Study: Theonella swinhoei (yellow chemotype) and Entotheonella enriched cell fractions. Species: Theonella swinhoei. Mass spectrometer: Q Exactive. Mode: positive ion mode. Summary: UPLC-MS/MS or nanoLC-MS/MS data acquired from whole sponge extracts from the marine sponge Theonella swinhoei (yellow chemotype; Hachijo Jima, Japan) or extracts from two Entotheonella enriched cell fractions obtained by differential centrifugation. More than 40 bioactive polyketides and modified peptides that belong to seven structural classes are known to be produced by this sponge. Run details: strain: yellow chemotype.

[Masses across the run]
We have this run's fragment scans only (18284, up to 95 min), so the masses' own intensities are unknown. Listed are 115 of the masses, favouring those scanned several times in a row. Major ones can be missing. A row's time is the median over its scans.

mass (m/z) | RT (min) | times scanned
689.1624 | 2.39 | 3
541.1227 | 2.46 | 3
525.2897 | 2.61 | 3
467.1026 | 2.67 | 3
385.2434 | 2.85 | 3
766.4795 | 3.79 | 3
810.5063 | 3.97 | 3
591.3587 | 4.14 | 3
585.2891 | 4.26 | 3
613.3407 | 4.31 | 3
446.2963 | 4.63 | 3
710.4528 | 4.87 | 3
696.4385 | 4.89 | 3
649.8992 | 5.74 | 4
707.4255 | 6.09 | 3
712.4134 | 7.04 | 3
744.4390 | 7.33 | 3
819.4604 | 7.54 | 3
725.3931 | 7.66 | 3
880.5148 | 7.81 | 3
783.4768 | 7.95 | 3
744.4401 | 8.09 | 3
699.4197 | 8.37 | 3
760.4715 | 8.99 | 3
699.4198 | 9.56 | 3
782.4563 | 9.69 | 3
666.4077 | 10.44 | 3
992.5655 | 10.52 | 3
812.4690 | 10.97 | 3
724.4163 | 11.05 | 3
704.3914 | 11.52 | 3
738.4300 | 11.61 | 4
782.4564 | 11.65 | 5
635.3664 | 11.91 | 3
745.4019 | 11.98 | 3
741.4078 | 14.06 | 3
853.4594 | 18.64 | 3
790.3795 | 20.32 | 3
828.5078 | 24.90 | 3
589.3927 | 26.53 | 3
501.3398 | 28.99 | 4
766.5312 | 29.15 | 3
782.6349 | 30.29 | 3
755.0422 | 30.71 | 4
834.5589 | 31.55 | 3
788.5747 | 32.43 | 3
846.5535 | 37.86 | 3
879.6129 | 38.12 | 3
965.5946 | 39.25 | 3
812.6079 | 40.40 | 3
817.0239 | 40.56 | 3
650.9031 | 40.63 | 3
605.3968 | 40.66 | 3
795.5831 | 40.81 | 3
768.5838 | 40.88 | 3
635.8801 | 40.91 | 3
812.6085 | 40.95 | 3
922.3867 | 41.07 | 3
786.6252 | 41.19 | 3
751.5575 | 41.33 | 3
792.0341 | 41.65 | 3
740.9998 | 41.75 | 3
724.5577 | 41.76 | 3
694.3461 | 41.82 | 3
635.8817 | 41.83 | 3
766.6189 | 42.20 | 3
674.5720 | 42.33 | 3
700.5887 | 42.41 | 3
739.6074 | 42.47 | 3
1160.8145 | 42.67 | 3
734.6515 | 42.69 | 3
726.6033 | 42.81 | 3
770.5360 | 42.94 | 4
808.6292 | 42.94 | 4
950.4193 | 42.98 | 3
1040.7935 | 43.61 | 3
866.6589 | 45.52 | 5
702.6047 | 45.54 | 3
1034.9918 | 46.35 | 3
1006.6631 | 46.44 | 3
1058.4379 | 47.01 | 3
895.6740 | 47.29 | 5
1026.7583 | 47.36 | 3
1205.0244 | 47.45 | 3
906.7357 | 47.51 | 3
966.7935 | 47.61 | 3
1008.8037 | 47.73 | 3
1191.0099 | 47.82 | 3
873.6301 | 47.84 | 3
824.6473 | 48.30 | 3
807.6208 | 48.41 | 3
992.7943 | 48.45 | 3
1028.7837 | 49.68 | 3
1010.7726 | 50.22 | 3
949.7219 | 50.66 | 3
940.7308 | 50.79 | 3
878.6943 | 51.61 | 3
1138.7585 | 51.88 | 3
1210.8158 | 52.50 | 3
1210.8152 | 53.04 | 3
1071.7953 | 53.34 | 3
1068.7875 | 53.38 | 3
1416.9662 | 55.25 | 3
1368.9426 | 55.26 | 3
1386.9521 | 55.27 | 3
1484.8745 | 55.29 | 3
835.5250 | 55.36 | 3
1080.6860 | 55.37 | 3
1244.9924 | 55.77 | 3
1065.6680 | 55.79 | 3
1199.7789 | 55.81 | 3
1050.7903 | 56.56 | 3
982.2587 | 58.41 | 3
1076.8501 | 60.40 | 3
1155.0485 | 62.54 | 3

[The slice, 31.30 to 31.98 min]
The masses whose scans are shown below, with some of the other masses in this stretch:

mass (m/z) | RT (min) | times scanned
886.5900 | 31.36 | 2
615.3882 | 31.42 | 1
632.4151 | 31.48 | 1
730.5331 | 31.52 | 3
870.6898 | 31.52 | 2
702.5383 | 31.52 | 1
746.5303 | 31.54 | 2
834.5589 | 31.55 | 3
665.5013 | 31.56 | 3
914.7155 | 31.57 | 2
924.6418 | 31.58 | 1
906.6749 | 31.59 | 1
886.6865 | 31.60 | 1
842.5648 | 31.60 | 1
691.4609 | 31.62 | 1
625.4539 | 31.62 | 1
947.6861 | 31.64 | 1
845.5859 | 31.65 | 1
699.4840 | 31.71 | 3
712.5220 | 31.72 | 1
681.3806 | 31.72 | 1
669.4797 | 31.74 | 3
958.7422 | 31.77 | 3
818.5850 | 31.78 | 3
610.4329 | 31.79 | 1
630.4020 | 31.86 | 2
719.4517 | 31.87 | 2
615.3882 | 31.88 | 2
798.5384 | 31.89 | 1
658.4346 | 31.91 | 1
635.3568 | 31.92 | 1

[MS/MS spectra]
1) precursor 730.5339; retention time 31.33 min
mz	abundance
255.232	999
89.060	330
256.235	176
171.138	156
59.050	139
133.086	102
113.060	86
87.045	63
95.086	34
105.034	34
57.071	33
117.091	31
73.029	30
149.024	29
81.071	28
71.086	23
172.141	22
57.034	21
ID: Ion C36H76NO13+, likely [M+NH4]+ of C36H72O13; structure open. Likely class: Fatty Acyls.
Peaks: 59.050 C3H7O+; 87.045 C4H7O2+; 89.060 C4H9O2+; 113.060 C6H9O2+; 171.138 C10H19O2+; 255.232 C16H31O2+
Possible structures for C36H72O13 [M+NH4]+ (probability): 0.58 CCCCCCCCCCCCCC(=O)OCCOCCOCCOCCOCCOCCOCCOCCOCCOCCOCCO; 0.42 none of these

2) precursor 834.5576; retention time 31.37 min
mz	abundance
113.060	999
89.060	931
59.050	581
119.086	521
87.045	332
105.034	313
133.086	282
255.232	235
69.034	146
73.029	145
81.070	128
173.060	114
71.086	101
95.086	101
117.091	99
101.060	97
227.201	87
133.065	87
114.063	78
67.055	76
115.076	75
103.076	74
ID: Small ions: 89.060 C4H9O2+, 87.045 C4H7O2+, 81.070 C6H9+, 73.029 C3H5O2+, 71.086 C5H11+, 67.055 C5H7+, 59.050 C3H7O+.

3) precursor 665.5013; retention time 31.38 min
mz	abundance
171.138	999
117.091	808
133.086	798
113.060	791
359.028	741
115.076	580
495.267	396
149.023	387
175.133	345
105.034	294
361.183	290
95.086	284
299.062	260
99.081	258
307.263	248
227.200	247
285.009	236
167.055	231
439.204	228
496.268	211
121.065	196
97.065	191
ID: Unassigned.

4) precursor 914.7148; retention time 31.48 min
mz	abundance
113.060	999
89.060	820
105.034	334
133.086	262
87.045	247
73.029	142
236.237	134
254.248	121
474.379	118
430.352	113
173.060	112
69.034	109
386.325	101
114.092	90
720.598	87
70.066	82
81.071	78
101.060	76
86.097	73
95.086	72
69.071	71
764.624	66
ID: Small ions: 89.060 C4H9O2+, 87.045 C4H7O2+, 86.097 C5H12N+, 81.071 C6H9+, 73.029 C3H5O2+, 70.066 C4H8N+, 69.071 C5H9+.

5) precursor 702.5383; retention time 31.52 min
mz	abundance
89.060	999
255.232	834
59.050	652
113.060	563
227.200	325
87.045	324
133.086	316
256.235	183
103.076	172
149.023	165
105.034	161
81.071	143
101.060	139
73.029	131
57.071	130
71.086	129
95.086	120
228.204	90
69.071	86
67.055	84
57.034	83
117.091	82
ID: Best ion formula, uncertain: C35H76NO12+. This spectrum alone may not be enough to confirm it.
Peaks: 57.034 C3H5O+; 57.071 C4H9+; 59.050 C3H7O+; 67.055 C5H7+; 69.071 C5H9+; 71.086 C5H11+; 73.029 C3H5O2+; 81.071 C6H9+; 87.045 C4H7O2+; 89.060 C4H9O2+; 95.086 C7H11+; 101.060 C5H9O2+; 103.076 C5H11O2+; 105.034 C7H5O+; 113.060 C6H9O2+; 117.091 C6H13O2+; 227.200 C14H27O2+; 255.232 C16H31O2+

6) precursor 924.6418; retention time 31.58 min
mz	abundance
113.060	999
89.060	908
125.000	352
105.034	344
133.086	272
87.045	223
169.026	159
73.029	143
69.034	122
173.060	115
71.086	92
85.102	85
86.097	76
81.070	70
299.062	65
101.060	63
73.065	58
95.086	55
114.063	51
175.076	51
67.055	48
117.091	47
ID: Ion C44H95NO16P+, likely [M+NH4]+ of C44H91O16P; structure open.
Peaks: 67.055 C5H7+; 69.034 C4H5O+; 71.086 C5H11+; 73.029 C3H5O2+; 73.065 C4H9O+; 81.070 C6H9+; 85.102 C6H13+; 87.045 C4H7O2+; 89.060 C4H9O2+; 95.086 C7H11+; 101.060 C5H9O2+; 105.034 C7H5O+; 113.060 C6H9O2+; 117.091 C6H13O2+; 125.000 C2H6O4P+; 169.026 C4H10O5P+; 175.076 C11H11O2+
Possible structures for C44H91O16P [M+NH4]+ (probability): 0.37 CCCCCCCCCCOCCOCCOCCOCCOCCOCCOP(=O)(O)OCCOCCOCCOCCOCCOCCOCCCCCCCCCC; 0.63 none of these

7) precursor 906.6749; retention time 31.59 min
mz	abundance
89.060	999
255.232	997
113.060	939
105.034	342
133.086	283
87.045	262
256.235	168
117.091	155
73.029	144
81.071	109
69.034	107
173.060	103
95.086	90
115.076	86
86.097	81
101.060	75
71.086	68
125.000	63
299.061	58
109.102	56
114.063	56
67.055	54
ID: Small ions: 89.060 C4H9O2+, 87.045 C4H7O2+, 86.097 C5H12N+, 81.071 C6H9+, 73.029 C3H5O2+, 71.086 C5H11+, 67.055 C5H7+.

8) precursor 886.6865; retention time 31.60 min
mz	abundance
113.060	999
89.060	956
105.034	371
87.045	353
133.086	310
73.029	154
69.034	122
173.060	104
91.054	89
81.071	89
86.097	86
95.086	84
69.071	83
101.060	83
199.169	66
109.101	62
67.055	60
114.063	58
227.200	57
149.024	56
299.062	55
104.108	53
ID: Small ions: 104.108 C5H14NO+, 89.060 C4H9O2+, 87.045 C4H7O2+, 86.097 C5H12N+, 81.071 C6H9+, 73.029 C3H5O2+, 69.071 C5H9+, 67.055 C5H7+.

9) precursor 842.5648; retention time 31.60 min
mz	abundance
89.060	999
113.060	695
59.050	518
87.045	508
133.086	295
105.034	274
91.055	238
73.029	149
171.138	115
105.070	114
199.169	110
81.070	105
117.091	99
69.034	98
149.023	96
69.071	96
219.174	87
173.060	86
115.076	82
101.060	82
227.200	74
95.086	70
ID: Small ions: 89.060 C4H9O2+, 87.045 C4H7O2+, 81.070 C6H9+, 73.029 C3H5O2+, 69.071 C5H9+, 59.050 C3H7O+.

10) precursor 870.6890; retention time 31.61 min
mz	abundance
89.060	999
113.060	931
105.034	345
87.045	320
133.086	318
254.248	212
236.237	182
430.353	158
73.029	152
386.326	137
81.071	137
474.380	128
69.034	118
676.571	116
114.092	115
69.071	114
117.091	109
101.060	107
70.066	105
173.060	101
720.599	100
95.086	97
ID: Small ions: 89.060 C4H9O2+, 87.045 C4H7O2+, 81.071 C6H9+, 73.029 C3H5O2+, 70.066 C4H8N+, 69.071 C5H9+.

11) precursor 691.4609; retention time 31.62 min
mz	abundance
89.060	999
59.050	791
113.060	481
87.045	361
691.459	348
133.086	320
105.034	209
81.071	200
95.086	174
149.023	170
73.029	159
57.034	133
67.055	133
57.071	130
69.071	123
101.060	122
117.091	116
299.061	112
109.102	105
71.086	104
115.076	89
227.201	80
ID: Formula candidates: C36H67O12+, score 0.14. Small ions: 89.060 C4H9O2+, 87.045 C4H7O2+, 81.071 C6H9+, 73.029 C3H5O2+, 71.086 C5H11+, 69.071 C5H9+, 67.055 C5H7+, 59.050 C3H7O+, 57.071 C4H9+, 57.034 C3H5O+.

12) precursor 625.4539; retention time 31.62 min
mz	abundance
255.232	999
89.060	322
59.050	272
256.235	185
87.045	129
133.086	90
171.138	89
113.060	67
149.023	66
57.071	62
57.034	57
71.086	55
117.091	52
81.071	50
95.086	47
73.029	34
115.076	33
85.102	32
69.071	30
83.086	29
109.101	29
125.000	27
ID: Composition C32H65O11+; not identified further. This ion alone may not settle the call.
Peaks: 57.034 C3H5O+; 57.071 C4H9+; 59.050 C3H7O+; 71.086 C5H11+; 81.071 C6H9+; 87.045 C4H7O2+; 89.060 C4H9O2+; 95.086 C7H11+; 113.060 C6H9O2+; 117.091 C6H13O2+; 171.138 C10H19O2+; 255.232 C16H31O2+

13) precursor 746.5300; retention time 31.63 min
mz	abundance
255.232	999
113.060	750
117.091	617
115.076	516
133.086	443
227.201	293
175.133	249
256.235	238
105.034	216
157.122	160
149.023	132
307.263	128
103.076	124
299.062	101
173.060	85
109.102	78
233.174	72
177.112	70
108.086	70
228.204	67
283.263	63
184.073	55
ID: Formula candidates: C40H77NO9P+, score 0.23.

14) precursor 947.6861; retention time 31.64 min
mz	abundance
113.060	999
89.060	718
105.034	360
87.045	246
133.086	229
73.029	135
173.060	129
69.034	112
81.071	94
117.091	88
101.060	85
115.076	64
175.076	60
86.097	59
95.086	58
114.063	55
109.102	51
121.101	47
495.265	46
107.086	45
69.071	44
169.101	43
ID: Small ions: 89.060 C4H9O2+, 87.045 C4H7O2+, 86.097 C5H12N+, 81.071 C6H9+, 73.029 C3H5O2+.

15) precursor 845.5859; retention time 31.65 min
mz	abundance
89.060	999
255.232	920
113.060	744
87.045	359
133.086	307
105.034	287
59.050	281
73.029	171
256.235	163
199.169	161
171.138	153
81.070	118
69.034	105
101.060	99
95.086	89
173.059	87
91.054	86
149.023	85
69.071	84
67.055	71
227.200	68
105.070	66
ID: Best ion formula, uncertain: C42H85O16+. This ion alone may not settle the call.
Peaks: 59.050 C3H7O+; 67.055 C5H7+; 69.034 C4H5O+; 69.071 C5H9+; 73.029 C3H5O2+; 81.070 C6H9+; 87.045 C4H7O2+; 89.060 C4H9O2+; 91.054 C7H7+; 95.086 C7H11+; 101.060 C5H9O2+; 105.034 C7H5O+; 105.070 C8H9+; 113.060 C6H9O2+; 171.138 C10H19O2+; 199.169 C12H23O2+; 227.200 C14H27O2+; 255.232 C16H31O2+

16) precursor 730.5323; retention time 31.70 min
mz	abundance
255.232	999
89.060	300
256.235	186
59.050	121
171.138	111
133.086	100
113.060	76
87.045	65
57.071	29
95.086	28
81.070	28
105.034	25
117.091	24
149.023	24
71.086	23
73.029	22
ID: Ion C36H76NO13+, likely [M+NH4]+ of C36H72O13; structure open. Likely class: Fatty Acyls.
Peaks: 59.050 C3H7O+; 87.045 C4H7O2+; 89.060 C4H9O2+; 113.060 C6H9O2+; 171.138 C10H19O2+; 255.232 C16H31O2+
Possible structures for C36H72O13 [M+NH4]+ (probability): 0.58 CCCCCCCCCCCCCC(=O)OCCOCCOCCOCCOCCOCCOCCOCCOCCOCCOCCO; 0.42 none of these

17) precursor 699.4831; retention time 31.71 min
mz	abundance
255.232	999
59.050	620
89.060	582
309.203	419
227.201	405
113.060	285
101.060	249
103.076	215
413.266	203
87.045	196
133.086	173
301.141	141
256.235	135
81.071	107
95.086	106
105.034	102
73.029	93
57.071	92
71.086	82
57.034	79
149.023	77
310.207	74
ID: Small ions: 89.060 C4H9O2+, 87.045 C4H7O2+, 81.071 C6H9+, 73.029 C3H5O2+, 71.086 C5H11+, 59.050 C3H7O+, 57.071 C4H9+, 57.034 C3H5O+.

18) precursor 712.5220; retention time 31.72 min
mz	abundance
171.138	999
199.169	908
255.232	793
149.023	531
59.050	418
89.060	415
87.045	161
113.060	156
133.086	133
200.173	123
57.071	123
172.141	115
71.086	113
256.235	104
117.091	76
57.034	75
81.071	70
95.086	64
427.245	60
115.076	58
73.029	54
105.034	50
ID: Composition C36H74NO12+; not identified further. This ion alone may not settle the call.
Peaks: 57.034 C3H5O+; 57.071 C4H9+; 59.050 C3H7O+; 71.086 C5H11+; 73.029 C3H5O2+; 81.071 C6H9+; 87.045 C4H7O2+; 89.060 C4H9O2+; 95.086 C7H11+; 105.034 C7H5O+; 113.060 C6H9O2+; 115.076 C6H11O2+; 117.091 C6H13O2+; 171.138 C10H19O2+; 199.169 C12H23O2+; 255.232 C16H31O2+

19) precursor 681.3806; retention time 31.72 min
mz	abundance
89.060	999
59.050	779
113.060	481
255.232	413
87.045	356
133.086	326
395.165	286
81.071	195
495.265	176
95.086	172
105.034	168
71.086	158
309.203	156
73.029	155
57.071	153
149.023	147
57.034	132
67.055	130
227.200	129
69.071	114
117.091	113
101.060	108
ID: Small ions: 89.060 C4H9O2+, 87.045 C4H7O2+, 81.071 C6H9+, 73.029 C3H5O2+, 71.086 C5H11+, 69.071 C5H9+, 67.055 C5H7+, 59.050 C3H7O+, 57.071 C4H9+, 57.034 C3H5O+.

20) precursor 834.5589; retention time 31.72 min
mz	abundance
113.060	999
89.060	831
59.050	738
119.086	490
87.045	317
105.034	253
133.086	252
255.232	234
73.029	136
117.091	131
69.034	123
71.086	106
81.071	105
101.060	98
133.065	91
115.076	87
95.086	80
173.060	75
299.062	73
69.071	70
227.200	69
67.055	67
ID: Small ions: 89.060 C4H9O2+, 87.045 C4H7O2+, 81.071 C6H9+, 73.029 C3H5O2+, 71.086 C5H11+, 69.071 C5H9+, 67.055 C5H7+, 59.050 C3H7O+.

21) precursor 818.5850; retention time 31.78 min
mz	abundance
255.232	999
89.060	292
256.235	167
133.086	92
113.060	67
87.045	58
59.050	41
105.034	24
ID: [M+NH4]+ of C40H80O15; probably CCCCCCCCCCCCCC(=O)OCCOCCOCCOCCOCCOCCOCCOCCOCCOCCOCCOCCOCCO or a near isomer. Likely class: Fatty Acyls.
Peaks: 59.050 C3H7O+; 87.045 C4H7O2+; 89.060 C4H9O2+; 113.060 C6H9O2+; 255.232 C16H31O2+

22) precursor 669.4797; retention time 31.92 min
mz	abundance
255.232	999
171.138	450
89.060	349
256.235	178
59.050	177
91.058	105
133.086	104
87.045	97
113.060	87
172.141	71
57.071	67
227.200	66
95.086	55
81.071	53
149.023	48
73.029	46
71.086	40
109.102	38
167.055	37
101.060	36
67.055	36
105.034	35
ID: Small ions: 89.060 C4H9O2+, 87.045 C4H7O2+, 81.071 C6H9+, 59.050 C3H7O+, 57.071 C4H9+.

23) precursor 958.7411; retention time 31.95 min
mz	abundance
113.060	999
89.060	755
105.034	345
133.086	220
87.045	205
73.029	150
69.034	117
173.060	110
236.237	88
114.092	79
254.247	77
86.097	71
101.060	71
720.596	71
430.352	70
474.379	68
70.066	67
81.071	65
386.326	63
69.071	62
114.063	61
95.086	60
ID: Small ions: 89.060 C4H9O2+, 87.045 C4H7O2+, 86.097 C5H12N+, 81.071 C6H9+, 73.029 C3H5O2+, 70.066 C4H8N+, 69.071 C5H9+.

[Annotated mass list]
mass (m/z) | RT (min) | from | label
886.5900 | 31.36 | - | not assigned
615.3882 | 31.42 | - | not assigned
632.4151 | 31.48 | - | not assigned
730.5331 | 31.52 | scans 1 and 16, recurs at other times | probably C36H72O13 [M+NH4]+ (perhaps background, or a peak's tail)
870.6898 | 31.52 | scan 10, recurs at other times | not assigned (perhaps background, or a peak's tail)
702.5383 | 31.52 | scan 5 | tentatively C35H76NO12+
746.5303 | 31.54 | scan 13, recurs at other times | not assigned (perhaps background, or a peak's tail)
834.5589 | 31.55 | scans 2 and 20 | not assigned
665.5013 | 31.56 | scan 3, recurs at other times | not assigned (perhaps background, or a peak's tail)
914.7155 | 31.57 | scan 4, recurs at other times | not assigned (perhaps background, or a peak's tail)
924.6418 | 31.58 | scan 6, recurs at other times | probably C44H91O16P [M+NH4]+ (perhaps background, or a peak's tail)
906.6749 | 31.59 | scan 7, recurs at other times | not assigned (perhaps background, or a peak's tail)
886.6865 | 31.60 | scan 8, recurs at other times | not assigned (perhaps background, or a peak's tail)
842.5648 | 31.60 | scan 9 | not assigned
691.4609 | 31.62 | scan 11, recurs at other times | not assigned (perhaps background, or a peak's tail)
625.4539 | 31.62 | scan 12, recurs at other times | probably C32H65O11+ (perhaps background, or a peak's tail)
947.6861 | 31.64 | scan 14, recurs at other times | not assigned (perhaps background, or a peak's tail)
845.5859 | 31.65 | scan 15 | tentatively C42H85O16+
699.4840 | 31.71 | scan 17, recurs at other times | not assigned (perhaps background, or a peak's tail)
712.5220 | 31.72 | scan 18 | probably C36H74NO12+
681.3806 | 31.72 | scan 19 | not assigned
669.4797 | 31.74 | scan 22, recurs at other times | not assigned (perhaps background, or a peak's tail)
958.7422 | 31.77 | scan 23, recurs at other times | not assigned (perhaps background, or a peak's tail)
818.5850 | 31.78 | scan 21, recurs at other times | likely CCCCCCCCCCCCCC(=O)OCCOCCOCCOCCOCCOCCOCCOCCOCCOCCOCCOCCOCCO or an isomer, C40H80O15 [M+NH4]+, usually a lab contaminant (perhaps background, or a peak's tail)
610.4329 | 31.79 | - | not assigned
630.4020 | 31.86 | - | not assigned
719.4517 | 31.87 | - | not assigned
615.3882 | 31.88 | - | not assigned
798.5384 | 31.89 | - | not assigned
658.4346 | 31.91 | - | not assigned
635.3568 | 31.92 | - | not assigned